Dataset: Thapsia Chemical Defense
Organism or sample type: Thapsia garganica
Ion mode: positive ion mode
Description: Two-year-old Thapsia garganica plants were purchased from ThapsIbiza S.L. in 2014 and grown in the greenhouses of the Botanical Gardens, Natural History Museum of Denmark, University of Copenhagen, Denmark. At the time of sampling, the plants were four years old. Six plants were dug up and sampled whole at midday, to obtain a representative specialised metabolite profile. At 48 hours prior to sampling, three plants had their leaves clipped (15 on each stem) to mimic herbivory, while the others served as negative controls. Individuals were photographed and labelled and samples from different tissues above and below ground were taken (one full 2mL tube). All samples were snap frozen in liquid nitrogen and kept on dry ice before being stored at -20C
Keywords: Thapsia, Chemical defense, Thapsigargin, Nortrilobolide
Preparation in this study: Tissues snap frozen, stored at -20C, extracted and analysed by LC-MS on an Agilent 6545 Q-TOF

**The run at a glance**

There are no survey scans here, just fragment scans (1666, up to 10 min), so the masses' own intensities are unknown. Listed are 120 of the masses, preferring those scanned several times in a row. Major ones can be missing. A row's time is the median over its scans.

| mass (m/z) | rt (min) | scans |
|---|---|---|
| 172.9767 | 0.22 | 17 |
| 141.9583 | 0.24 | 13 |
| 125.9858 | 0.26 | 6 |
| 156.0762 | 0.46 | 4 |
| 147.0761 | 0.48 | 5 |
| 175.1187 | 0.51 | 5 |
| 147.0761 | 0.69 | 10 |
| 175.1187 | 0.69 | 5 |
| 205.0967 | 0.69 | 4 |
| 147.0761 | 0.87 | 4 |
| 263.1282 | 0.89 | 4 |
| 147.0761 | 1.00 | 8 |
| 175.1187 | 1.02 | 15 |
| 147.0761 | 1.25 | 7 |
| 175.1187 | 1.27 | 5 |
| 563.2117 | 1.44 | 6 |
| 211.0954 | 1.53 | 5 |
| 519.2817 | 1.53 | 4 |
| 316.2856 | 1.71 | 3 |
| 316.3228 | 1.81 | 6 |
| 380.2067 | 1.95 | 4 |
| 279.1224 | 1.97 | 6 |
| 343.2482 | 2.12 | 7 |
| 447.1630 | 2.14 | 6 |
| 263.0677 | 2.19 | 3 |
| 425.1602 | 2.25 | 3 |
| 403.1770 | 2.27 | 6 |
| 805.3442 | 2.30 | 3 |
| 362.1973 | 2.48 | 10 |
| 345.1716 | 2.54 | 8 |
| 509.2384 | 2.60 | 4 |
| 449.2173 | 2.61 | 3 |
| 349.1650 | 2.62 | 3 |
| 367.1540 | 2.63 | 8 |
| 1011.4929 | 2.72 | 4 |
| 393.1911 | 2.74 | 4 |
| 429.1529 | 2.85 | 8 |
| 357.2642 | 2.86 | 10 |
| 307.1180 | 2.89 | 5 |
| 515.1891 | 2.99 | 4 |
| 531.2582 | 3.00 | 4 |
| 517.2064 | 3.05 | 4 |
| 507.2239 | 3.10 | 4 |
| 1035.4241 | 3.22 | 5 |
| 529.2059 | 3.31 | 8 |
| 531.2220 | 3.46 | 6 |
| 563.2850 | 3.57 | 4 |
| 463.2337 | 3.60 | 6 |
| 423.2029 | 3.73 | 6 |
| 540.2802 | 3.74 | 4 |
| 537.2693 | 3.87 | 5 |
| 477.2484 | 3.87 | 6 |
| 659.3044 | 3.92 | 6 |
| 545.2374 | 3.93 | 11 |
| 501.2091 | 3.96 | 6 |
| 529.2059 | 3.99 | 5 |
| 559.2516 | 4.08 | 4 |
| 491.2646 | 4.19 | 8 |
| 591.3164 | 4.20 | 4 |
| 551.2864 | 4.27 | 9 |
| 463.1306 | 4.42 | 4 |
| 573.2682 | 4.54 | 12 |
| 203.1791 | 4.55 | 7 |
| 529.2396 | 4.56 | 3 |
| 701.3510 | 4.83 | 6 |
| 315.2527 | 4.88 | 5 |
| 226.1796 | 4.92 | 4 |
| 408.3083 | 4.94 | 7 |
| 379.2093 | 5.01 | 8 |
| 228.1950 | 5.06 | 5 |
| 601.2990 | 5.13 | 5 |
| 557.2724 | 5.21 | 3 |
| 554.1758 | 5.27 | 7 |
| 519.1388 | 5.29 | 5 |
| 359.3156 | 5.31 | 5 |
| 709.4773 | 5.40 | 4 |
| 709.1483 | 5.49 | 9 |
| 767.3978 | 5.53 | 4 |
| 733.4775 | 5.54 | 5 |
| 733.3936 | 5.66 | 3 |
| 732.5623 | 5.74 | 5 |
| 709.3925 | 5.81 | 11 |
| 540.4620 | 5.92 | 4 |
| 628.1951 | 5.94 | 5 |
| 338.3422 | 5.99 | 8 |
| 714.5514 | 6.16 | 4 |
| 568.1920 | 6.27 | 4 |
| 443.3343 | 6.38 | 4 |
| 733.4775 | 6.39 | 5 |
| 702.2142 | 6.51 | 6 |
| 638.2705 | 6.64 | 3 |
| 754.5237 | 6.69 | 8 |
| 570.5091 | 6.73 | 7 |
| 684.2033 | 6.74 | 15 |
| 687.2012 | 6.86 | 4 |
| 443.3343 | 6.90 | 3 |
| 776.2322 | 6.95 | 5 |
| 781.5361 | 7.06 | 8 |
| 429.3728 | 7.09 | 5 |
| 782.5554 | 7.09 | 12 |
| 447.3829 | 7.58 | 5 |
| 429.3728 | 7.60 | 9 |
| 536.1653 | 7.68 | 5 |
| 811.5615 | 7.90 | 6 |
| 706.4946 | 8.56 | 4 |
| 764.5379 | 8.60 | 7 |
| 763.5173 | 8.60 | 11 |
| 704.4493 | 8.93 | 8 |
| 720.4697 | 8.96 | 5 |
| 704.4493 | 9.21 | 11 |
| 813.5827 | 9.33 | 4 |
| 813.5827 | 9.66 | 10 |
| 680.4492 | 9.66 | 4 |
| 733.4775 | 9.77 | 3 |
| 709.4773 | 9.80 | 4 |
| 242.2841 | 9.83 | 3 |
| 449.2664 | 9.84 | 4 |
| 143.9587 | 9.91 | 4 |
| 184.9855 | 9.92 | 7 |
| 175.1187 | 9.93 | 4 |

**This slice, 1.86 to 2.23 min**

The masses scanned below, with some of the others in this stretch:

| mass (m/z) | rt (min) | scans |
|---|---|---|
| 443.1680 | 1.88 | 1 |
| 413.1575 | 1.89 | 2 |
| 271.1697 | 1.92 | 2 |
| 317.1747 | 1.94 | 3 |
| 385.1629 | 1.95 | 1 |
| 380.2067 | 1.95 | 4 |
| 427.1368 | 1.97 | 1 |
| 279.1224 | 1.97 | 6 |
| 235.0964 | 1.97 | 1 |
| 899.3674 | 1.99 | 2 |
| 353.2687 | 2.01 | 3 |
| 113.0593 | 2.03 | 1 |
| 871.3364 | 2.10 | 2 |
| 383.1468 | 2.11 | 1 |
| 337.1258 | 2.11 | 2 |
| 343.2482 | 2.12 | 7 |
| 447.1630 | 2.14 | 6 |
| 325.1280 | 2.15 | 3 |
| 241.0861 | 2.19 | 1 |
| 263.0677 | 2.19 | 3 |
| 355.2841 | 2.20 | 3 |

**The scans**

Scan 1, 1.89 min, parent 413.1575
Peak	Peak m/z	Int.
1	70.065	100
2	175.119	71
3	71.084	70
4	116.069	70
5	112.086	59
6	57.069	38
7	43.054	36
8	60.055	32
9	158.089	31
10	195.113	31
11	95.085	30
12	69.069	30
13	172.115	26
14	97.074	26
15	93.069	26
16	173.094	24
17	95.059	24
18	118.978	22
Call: Fragments with one fitting formula: 95.085 C7H11+, 70.065 C4H8N+, 69.069 C5H9+, 43.054 C3H7+. Commonly read as 70.065 (proline immonium), though other structures fit.

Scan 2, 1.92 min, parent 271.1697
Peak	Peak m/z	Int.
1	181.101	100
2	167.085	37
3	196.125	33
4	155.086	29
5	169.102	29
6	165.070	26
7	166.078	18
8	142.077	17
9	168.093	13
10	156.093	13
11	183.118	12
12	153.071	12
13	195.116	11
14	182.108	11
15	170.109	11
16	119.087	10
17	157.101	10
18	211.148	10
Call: Ion formula probably C18H23O2+. Estimated probability 0.81.
Fragment ions: 142.077 C11H10+• | 155.086 C12H11+ | 156.093 C12H12+• | 157.101 C12H13+ | 166.078 C13H10+• | 167.085 C13H11+ | 168.093 C13H12+• | 169.102 C13H13+ | 170.109 C13H14+• | 181.101 C14H13+ (loss of C4H10O2) | 182.108 C14H14+• | 195.116 C15H15+ (loss of C3H8O2) | 196.125 C15H16+• | 211.148 C16H19+ (loss of C2H4O2)

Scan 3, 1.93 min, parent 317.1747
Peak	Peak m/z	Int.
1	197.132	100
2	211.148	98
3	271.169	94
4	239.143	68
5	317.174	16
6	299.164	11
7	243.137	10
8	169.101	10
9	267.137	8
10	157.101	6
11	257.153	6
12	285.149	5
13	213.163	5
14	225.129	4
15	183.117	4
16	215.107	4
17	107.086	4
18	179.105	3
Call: Ion formula C19H25O4+; adduct and structure open. Estimated probability 1.00.
Fragment ions: 157.101 C12H13+ | 169.101 C13H13+ | 197.132 C15H17+ | 211.148 C16H19+ | 213.163 C16H21+ | 239.143 C17H19O+ (loss of C2H6O3) | 243.137 C16H19O2+ (loss of C3H6O2) | 257.153 C17H21O2+ (loss of C2H4O2) | 267.137 C18H19O2+ | 271.169 C18H23O2+ (loss of CH2O2) | 285.149 C18H21O3+ (loss of CH4O) | 299.164 C19H23O3+ (loss of H2O) | 317.174 C19H25O4+ (precursor)

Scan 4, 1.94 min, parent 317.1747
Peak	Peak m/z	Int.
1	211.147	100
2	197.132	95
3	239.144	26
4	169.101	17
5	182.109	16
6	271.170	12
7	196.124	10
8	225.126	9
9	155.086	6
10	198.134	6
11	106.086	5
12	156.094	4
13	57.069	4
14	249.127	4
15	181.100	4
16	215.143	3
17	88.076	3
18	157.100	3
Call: Ion formula C19H25O4+; adduct and structure open. Estimated probability 1.00.
Fragment ions: 57.069 C4H9+ | 155.086 C12H11+ | 169.101 C13H13+ | 182.109 C14H14+• | 196.124 C15H16+• | 197.132 C15H17+ | 211.147 C16H19+ | 239.144 C17H19O+ (loss of C2H6O3) | 271.170 C18H23O2+ (loss of CH2O2)

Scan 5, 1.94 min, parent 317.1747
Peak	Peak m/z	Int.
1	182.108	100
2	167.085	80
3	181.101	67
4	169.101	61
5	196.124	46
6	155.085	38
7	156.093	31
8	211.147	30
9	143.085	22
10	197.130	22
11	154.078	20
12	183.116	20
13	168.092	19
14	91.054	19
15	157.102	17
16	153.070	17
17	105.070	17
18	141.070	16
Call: Ion formula C19H25O4+; adduct and structure open. Estimated probability 0.99.
Fragment ions: 91.054 C7H7+ | 105.070 C8H9+ | 141.070 C11H9+ | 143.085 C11H11+ | 153.070 C12H9+ | 154.078 C12H10+• | 155.085 C12H11+ | 156.093 C12H12+• | 157.102 C12H13+ | 167.085 C13H11+ | 169.101 C13H13+ | 181.101 C14H13+ | 182.108 C14H14+• | 183.116 C14H15+ | 196.124 C15H16+• | 211.147 C16H19+

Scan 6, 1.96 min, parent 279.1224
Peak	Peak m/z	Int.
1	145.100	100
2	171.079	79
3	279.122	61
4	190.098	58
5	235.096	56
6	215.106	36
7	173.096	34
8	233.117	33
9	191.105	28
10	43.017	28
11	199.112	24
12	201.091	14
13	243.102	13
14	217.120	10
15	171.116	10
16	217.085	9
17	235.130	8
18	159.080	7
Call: Likely formula C15H18O5 ([M+H]+, ion C15H19O5+). Estimated probability 0.97.
Fragment ions: 43.017 C2H3O+ | 145.100 C11H13+ | 159.080 C11H11O+ | 171.079 C12H11O+ | 171.116 C13H15+ | 173.096 C12H13O+ | 190.098 C12H14O2+• | 191.105 C12H15O2+ (loss of C3H4O3) | 199.112 C14H15O+ (loss of CH4O4) | 201.091 C13H13O2+ (loss of C2H6O3) | 215.106 C14H15O2+ (loss of CH2O2 + H2O) | 217.085 C13H13O3+ (loss of C2H6O2) | 233.117 C14H17O3+ (loss of CH2O2) | 235.096 C13H15O4+ (loss of C2H4O) | 279.122 C15H19O5+ (precursor)

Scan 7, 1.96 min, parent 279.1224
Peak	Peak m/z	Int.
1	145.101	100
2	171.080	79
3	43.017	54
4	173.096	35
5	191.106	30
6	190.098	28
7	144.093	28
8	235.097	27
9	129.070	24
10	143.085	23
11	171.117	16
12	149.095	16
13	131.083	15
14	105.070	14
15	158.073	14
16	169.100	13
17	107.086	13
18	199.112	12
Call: Likely formula C15H18O5 ([M+H]+, ion C15H19O5+). Estimated probability 0.90.
Fragment ions: 43.017 C2H3O+ | 105.070 C8H9+ | 107.086 C8H11+ | 129.070 C10H9+ | 143.085 C11H11+ | 144.093 C11H12+• | 145.101 C11H13+ | 149.095 C10H13O+ | 158.073 C11H10O+• | 169.100 C13H13+ | 171.080 C12H11O+ | 171.117 C13H15+ | 173.096 C12H13O+ | 190.098 C12H14O2+• | 191.106 C12H15O2+ (loss of C3H4O3) | 199.112 C14H15O+ (loss of CH4O4) | 235.097 C13H15O4+ (loss of C2H4O)

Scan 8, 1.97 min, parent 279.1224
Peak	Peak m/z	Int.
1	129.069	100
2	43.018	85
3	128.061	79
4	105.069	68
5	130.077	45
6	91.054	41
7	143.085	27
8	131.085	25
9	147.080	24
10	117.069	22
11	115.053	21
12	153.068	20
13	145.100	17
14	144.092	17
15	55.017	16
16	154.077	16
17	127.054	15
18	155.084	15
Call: Level 3: related to the [M+H-2H2O]+ ion of a known compound, C=C1C(=O)OC2C1CCC(C)C(CCC(=O)O)C2(C)O, with +O2 (+31.9898 Da). (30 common, 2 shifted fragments) That gives C15H19O5+. The link is tentative.
Fragment ions: 43.018 C2H3O+ | 55.017 C3H3O+ | 91.054 C7H7+ | 105.069 C8H9+ | 117.069 C9H9+ | 128.061 C10H8+• | 129.069 C10H9+ | 130.077 C10H10+• | 131.085 C10H11+ | 143.085 C11H11+ | 145.100 C11H13+ | 147.080 C10H11O+

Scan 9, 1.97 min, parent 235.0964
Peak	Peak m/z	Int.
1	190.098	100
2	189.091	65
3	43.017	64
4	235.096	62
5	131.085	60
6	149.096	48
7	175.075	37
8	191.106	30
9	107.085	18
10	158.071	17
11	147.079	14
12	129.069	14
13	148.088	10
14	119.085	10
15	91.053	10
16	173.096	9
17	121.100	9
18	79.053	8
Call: Ion formula C13H15O4+; adduct and structure open. Estimated probability 1.00.
Fragment ions: 43.017 C2H3O+ | 79.053 C6H7+ | 91.053 C7H7+ | 107.085 C8H11+ | 119.085 C9H11+ | 121.100 C9H13+ | 129.069 C10H9+ | 131.085 C10H11+ | 148.088 C10H12O+• | 149.096 C10H13O+ (loss of C3H2O3) | 173.096 C12H13O+ (loss of CH2O3) | 175.075 C11H11O2+ (loss of C2H4O2) | 189.091 C12H13O2+ (loss of CH2O2) | 190.098 C12H14O2+• | 191.106 C12H15O2+ (loss of CO2) | 235.096 C13H15O4+ (precursor)

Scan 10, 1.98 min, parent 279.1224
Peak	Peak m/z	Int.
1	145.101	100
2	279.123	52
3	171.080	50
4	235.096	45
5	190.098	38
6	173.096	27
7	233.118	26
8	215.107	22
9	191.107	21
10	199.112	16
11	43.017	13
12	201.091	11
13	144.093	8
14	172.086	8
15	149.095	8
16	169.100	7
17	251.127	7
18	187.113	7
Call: Likely formula C15H18O5 ([M+H]+, ion C15H19O5+). Estimated probability 0.97.
Fragment ions: 43.017 C2H3O+ | 145.101 C11H13+ | 149.095 C10H13O+ | 169.100 C13H13+ | 171.080 C12H11O+ | 173.096 C12H13O+ | 190.098 C12H14O2+• | 199.112 C14H15O+ (loss of CH4O4) | 201.091 C13H13O2+ (loss of C2H6O3) | 215.107 C14H15O2+ (loss of CH2O2 + H2O) | 233.118 C14H17O3+ (loss of CH2O2) | 235.096 C13H15O4+ (loss of C2H4O) | 251.127 C14H19O4+ (loss of CO) | 279.123 C15H19O5+ (precursor)

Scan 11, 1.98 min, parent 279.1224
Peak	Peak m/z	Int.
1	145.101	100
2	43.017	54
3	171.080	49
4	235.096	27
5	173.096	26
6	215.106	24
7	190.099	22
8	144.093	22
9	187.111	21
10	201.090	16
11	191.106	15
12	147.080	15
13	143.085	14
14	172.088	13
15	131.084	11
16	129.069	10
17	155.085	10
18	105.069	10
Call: Likely formula C15H18O5 ([M+H]+, ion C15H19O5+). Estimated probability 0.89.
Fragment ions: 43.017 C2H3O+ | 105.069 C8H9+ | 129.069 C10H9+ | 131.084 C10H11+ | 143.085 C11H11+ | 144.093 C11H12+• | 145.101 C11H13+ | 147.080 C10H11O+ | 155.085 C12H11+ | 171.080 C12H11O+ | 172.088 C12H12O+• | 173.096 C12H13O+ | 187.111 C13H15O+ (loss of C2H4O4) | 190.099 C12H14O2+• | 191.106 C12H15O2+ (loss of C3H4O3) | 201.090 C13H13O2+ (loss of C2H6O3) | 215.106 C14H15O2+ (loss of CH2O2 + H2O) | 235.096 C13H15O4+ (loss of C2H4O)

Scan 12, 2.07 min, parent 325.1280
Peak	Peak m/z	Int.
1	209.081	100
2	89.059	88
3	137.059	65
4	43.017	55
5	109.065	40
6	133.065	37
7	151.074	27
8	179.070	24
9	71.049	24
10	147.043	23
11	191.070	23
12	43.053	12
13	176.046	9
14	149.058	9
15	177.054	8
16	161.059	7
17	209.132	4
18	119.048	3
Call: Likely formula C16H20O7 ([M+H]+, ion C16H21O7+). Estimated probability 0.93.
Chance of each structure for C16H20O7 [M+H]+: COc1cc(C(O)C(C)OC(=O)C2(C)OC2C)cc2c1OCO2 (in silico), p=0.13 | not listed, p=0.87
Fragment ions: 43.017 C2H3O+ | 43.053 C3H7+ | 71.049 C4H7O+ | 89.059 C4H9O2+ | 109.065 C7H9O+ | 133.065 C9H9O+ | 137.059 C8H9O2+ | 147.043 C9H7O2+ | 149.058 C9H9O2+ | 151.074 C9H11O2+ | 161.059 C10H9O2+ | 177.054 C10H9O3+ | 179.070 C10H11O3+ | 191.070 C11H11O3+ | 209.081 C11H13O4+

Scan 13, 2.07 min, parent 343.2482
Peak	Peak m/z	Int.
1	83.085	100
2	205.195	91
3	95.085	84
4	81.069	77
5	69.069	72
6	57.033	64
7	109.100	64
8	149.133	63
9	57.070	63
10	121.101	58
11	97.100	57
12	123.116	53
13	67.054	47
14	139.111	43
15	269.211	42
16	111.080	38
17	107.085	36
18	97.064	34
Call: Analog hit: MG 16:1 | [M+H-H2O]+ | delta +31.9898 | +O2. 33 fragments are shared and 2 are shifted. Ion formula C19H35O5+. Probably two more oxygens; the site is not known. The link is tentative.
Fragment ions: 57.033 C3H5O+ | 57.070 C4H9+ | 67.054 C5H7+ | 69.069 C5H9+ | 81.069 C6H9+ | 83.085 C6H11+ | 95.085 C7H11+ | 97.064 C6H9O+ | 97.100 C7H13+ | 107.085 C8H11+ | 109.100 C8H13+ | 111.080 C7H11O+ | 121.101 C9H13+ | 123.116 C9H15+ | 139.111 C9H15O+ | 149.133 C11H17+ | 269.211 C16H29O3+ (loss of C3H6O2)

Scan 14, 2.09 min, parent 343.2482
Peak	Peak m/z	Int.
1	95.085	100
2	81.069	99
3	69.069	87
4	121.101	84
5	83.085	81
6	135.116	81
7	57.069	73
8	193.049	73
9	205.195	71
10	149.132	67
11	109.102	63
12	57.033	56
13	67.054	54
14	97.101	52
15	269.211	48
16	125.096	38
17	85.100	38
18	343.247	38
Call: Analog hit: MG 16:1 | [M+H-H2O]+ | delta +31.9898 | +O2. (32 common, 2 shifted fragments) Ion formula C19H35O5+. Reads as two more oxygens. The formula is firmer than the structure.
Fragment ions: 57.033 C3H5O+ | 57.069 C4H9+ | 67.054 C5H7+ | 69.069 C5H9+ | 81.069 C6H9+ | 83.085 C6H11+ | 85.100 C6H13+ | 95.085 C7H11+ | 97.101 C7H13+ | 109.102 C8H13+ | 121.101 C9H13+ | 125.096 C8H13O+ | 135.116 C10H15+ | 149.132 C11H17+ | 269.211 C16H29O3+ (loss of C3H6O2) | 343.247 C19H35O5+ (precursor)

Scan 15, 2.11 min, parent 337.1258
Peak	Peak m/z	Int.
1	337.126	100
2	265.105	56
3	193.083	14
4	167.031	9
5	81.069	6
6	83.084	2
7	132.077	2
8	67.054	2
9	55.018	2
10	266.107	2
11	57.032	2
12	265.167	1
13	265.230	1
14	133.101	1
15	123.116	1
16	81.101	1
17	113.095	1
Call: Likely formula C15H22O7 ([M+Na]+, ion C15H22NaO7+). Estimated probability 0.94.
Fragment ions: 81.069 C6H9+ | 167.031 C6H8NaO4+ | 193.083 C9H14NaO3+ | 265.105 C12H18NaO5+ (loss of C3H4O2) | 337.126 C15H22NaO7+ (precursor)

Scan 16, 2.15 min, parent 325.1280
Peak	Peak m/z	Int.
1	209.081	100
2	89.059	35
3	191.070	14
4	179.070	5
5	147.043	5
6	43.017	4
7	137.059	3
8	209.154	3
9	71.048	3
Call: Likely formula C16H20O7 ([M+H]+, ion C16H21O7+). Estimated probability 0.77.
Fragment ions: 89.059 C4H9O2+ | 147.043 C9H7O2+ | 179.070 C10H11O3+ | 191.070 C11H11O3+ | 209.081 C11H13O4+

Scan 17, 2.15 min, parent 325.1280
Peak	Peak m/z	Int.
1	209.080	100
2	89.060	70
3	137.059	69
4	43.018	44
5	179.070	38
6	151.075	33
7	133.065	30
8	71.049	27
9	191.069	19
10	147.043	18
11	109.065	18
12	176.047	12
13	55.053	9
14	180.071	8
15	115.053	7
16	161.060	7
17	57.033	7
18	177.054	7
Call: Likely formula C16H20O7 ([M+H]+, ion C16H21O7+). Estimated probability 0.91.
Chance of each structure for C16H20O7 [M+H]+: COc1cc(C(O)C(C)OC(=O)C2(C)OC2C)cc2c1OCO2 (in silico), p=0.13 | not listed, p=0.87
Fragment ions: 43.018 C2H3O+ | 55.053 C4H7+ | 57.033 C3H5O+ | 71.049 C4H7O+ | 89.060 C4H9O2+ | 109.065 C7H9O+ | 133.065 C9H9O+ | 137.059 C8H9O2+ | 147.043 C9H7O2+ | 151.075 C9H11O2+ | 161.060 C10H9O2+ | 176.047 C10H8O3+• | 177.054 C10H9O3+ | 179.070 C10H11O3+ | 191.069 C11H11O3+ | 209.080 C11H13O4+

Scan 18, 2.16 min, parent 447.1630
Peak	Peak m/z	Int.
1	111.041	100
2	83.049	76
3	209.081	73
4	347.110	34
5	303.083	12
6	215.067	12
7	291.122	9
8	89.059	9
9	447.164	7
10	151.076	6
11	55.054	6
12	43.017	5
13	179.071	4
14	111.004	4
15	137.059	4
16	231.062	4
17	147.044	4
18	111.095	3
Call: Likely formula C21H28O9 ([M+Na]+, ion C21H28NaO9+). Estimated probability 0.88.
Chance of each structure for C21H28O9 [M+Na]+: CC=C(C)C(=O)OC(c1cc(OC)c2c(c1)OCO2)C(C)OC(=O)C(C)(O)C(C)O (in silico), p=0.16 | not listed, p=0.84
Fragment ions: 43.017 C2H3O+ | 55.054 C4H7+ | 83.049 C5H7O+ | 89.059 C4H9O2+ | 111.041 C4H8NaO2+ | 137.059 C8H9O2+ | 151.076 C9H11O2+ | 179.071 C10H11O3+ | 209.081 C11H13O4+ | 215.067 C11H12NaO3+ | 291.122 C16H19O5+ | 303.083 C14H16NaO6+ | 447.164 C21H28NaO9+ (precursor)

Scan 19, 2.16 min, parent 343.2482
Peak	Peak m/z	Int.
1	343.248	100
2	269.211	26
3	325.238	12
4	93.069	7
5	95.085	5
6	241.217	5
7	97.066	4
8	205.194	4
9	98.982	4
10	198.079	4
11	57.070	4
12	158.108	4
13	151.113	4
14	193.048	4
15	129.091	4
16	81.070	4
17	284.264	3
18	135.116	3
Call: Ion formula probably C19H35O5+. Estimated probability 0.83.
Chance of each structure for C19H34O5 [M+H]+: 2-(hydroxymethyl)-1,4-dioxacycloicosane-5,20-dione, O=C1CCCCCCCCCCCCCCC(=O)OC(CO)CO1, p=0.38 | 2,2,14,14-tetramethyl-8-oxopentadecanedioic acid, CC(C)(CCCCCC(=O)CCCCCC(C)(C)C(=O)O)C(=O)O, p=0.06 | 16-(oxiran-2-ylmethoxy)-16-oxohexadecanoic acid, O=C(O)CCCCCCCCCCCCCCC(=O)OCC1CO1, p=0.06 | not listed, p=0.50
Fragment ions: 57.070 C4H9+ | 81.070 C6H9+ | 93.069 C7H9+ | 95.085 C7H11+ | 129.091 C7H13O2+ | 135.116 C10H15+ | 158.108 C12H14+• | 205.194 C15H25+ | 241.217 C15H29O2+ | 269.211 C16H29O3+ (loss of C3H6O2) | 325.238 C19H33O4+ (loss of H2O) | 343.248 C19H35O5+ (precursor)

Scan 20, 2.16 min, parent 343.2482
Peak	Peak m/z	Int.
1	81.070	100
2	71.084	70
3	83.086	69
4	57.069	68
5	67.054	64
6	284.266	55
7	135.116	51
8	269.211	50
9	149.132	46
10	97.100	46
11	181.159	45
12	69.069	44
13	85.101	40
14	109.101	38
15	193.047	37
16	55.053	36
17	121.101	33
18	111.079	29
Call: Ion formula probably C19H35O5+. This scan alone may not settle the call. Estimated probability 0.81.
Chance of each structure for C19H34O5 [M+H]+: 2-(hydroxymethyl)-1,4-dioxacycloicosane-5,20-dione, O=C1CCCCCCCCCCCCCCC(=O)OC(CO)CO1, p=0.15 | 3-hydroxy-1,5-dioxacyclohenicosane-6,21-dione, O=C1CCCCCCCCCCCCCCC(=O)OCC(O)CO1, p=0.05 | not listed, p=0.80
Fragment ions: 55.053 C4H7+ | 57.069 C4H9+ | 67.054 C5H7+ | 71.084 C5H11+ | 81.070 C6H9+ | 83.086 C6H11+ | 85.101 C6H13+ | 97.100 C7H13+ | 109.101 C8H13+ | 121.101 C9H13+ | 135.116 C10H15+ | 149.132 C11H17+ | 181.159 C12H21O+ | 269.211 C16H29O3+ (loss of C3H6O2)

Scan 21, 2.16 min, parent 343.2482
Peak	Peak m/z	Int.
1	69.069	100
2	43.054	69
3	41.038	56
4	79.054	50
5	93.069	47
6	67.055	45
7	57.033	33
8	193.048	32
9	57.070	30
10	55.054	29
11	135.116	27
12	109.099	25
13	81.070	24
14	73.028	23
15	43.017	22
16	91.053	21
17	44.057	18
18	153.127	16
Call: Likely formula C19H34O5 ([M+H]+, ion C19H35O5+). This scan alone may not settle the call. Estimated probability 0.81.
Fragment ions: 41.038 C3H5+ | 43.017 C2H3O+ | 43.054 C3H7+ | 55.054 C4H7+ | 57.033 C3H5O+ | 57.070 C4H9+ | 67.055 C5H7+ | 69.069 C5H9+ | 73.028 C3H5O2+ | 79.054 C6H7+ | 81.070 C6H9+ | 93.069 C7H9+ | 135.116 C10H15+ | 153.127 C10H17O+

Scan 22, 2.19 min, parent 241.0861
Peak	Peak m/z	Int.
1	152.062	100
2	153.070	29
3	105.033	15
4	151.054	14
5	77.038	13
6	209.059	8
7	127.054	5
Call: [M+H]+ of Methyl 2-benzoylbenzoate (C15H12O3); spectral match. c1ccc(C(=O)c2ccccc2)c(C(=O)OC)c1.
Fragment ions: 77.038 C6H5+ phenyl | 105.033 C7H5O+ benzoyl | 127.054 C10H7+ | 151.054 C12H7+ (loss of C3H6O3) | 152.062 C12H8+• | 153.070 C12H9+ (loss of C3H4O3) | 209.059 C14H9O2+ (loss of CH4O)

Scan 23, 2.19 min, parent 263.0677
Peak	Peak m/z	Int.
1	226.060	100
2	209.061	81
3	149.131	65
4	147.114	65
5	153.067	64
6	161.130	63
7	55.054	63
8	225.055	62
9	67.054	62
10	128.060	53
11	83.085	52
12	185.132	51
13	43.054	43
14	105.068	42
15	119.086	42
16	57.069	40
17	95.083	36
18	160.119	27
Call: Elutes with scan 22, and the two masses fit one molecule, C15H12O3, as [M+H]+ there and [M+Na]+ here. That would make the ion C15H12NaO3+.

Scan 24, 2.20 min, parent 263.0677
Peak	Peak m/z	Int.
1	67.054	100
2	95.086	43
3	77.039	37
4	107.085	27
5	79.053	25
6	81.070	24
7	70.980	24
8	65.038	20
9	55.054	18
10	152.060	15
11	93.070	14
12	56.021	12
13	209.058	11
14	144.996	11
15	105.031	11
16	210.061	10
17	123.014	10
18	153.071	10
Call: Elutes with scan 22, and together they fit one molecule, C15H12O3, as [M+H]+ there and [M+Na]+ here. That would make the ion C15H12NaO3+.
Chance of each structure for C15H12O3 [M+Na]+: Methyl 2-benzoylbenzoate, COC(=O)c1ccccc1C(=O)c1ccccc1, p=0.20 | 3-methoxy-3-phenyl-2-benzofuran-1-one, COC1(c2ccccc2)OC(=O)c2ccccc21, p=0.04 | not listed, p=0.76
Fragment ions: 55.054 C4H7+ | 65.038 C5H5+ | 67.054 C5H7+ | 77.039 C6H5+ | 93.070 C7H9+ | 105.031 C5H6NaO+ | 209.058 C14H9O2+ (loss of CH3NaO)

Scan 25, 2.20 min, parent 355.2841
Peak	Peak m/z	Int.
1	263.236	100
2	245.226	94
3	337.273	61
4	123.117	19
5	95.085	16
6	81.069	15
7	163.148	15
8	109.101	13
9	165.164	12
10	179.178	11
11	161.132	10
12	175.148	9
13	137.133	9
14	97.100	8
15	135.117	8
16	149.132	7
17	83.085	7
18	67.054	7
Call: Lipid MG 18:2 (C21H38O4, [M+H]+), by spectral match. Class: monoacylglycerol.
Fragment ions: 81.069 C6H9+ | 83.085 C6H11+ | 95.085 C7H11+ | 97.100 C7H13+ | 109.101 C8H13+ | 123.117 C9H15+ | 135.117 C10H15+ | 137.133 C10H17+ | 149.132 C11H17+ | 161.132 C12H17+ | 163.148 C12H19+ | 165.164 C12H21+ | 175.148 C13H19+ | 179.178 C13H23+ | 245.226 C18H29+ | 263.236 C18H31O+ (loss of C3H8O3) | 337.273 C21H37O3+ (loss of H2O)

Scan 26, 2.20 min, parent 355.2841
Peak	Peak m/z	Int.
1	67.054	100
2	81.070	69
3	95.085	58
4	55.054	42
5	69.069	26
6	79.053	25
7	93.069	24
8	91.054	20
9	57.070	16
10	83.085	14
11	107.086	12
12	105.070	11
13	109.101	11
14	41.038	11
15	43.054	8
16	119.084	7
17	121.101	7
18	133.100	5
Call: Level 3: C21H38O4 | [M+H]+ | MG 18:2 or isomer. The chain is known only by its carbons and double bonds.
Fragment ions: 55.054 C4H7+ | 57.070 C4H9+ | 67.054 C5H7+ | 69.069 C5H9+ | 79.053 C6H7+ | 81.070 C6H9+ | 83.085 C6H11+ | 91.054 C7H7+ | 93.069 C7H9+ | 95.085 C7H11+ | 105.070 C8H9+ | 107.086 C8H11+ | 109.101 C8H13+ | 121.101 C9H13+

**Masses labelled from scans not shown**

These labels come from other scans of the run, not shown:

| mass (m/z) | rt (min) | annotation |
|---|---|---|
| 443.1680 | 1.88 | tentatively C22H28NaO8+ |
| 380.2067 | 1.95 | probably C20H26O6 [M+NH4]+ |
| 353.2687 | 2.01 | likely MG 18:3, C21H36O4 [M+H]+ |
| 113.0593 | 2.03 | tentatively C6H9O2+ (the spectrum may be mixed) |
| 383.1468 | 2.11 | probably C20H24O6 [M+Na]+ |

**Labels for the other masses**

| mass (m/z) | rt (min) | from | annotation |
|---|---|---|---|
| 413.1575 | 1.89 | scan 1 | unassigned |
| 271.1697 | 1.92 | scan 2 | tentatively C18H23O2+ |
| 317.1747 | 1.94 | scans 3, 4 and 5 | C19H25O4+ |
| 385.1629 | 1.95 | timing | probably [M+Na]+ of the molecule that gives 380.2067 (C20H26O6) |
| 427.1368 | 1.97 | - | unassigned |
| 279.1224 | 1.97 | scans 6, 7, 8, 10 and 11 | probably C15H18O5 [M+H]+ |
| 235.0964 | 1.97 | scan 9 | C13H15O4+ |
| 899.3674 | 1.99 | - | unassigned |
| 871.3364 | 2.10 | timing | probably [2M+Na]+ of the molecule that gives 447.1630 (C21H28O9) |
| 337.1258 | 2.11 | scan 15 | probably C15H22O7 [M+Na]+ |
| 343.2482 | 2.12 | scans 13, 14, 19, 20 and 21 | probably C19H34O5 [M+H]+ |
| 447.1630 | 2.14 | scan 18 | probably C21H28O9 [M+Na]+ |
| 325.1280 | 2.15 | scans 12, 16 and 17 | probably C16H20O7 [M+H]+ |
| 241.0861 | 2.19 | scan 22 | putatively Methyl 2-benzoylbenzoate, C15H12O3 [M+H]+, usually a lab contaminant |
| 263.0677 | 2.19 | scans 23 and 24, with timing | probably [M+Na]+ of the molecule that gives 241.0861 (putatively Methyl 2-benzoylbenzoate), usually a lab contaminant |
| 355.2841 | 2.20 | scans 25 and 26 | putatively MG 18:2, C21H38O4 [M+H]+ |

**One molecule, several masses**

- At 1.95 min, 2 masses probably come from one molecule, C20H26O6: 380.2067 [M+NH4]+ and 385.1629 [M+Na]+.
- At 2.14 min, 2 masses probably come from one molecule, C21H28O9: 447.1630 [M+Na]+ and 871.3364 [2M+Na]+.
- At 2.19 min, 2 masses probably come from one molecule, putatively Methyl 2-benzoylbenzoate (C15H12O3), usually a lab contaminant: 241.0861 [M+H]+ and 263.0677 [M+Na]+.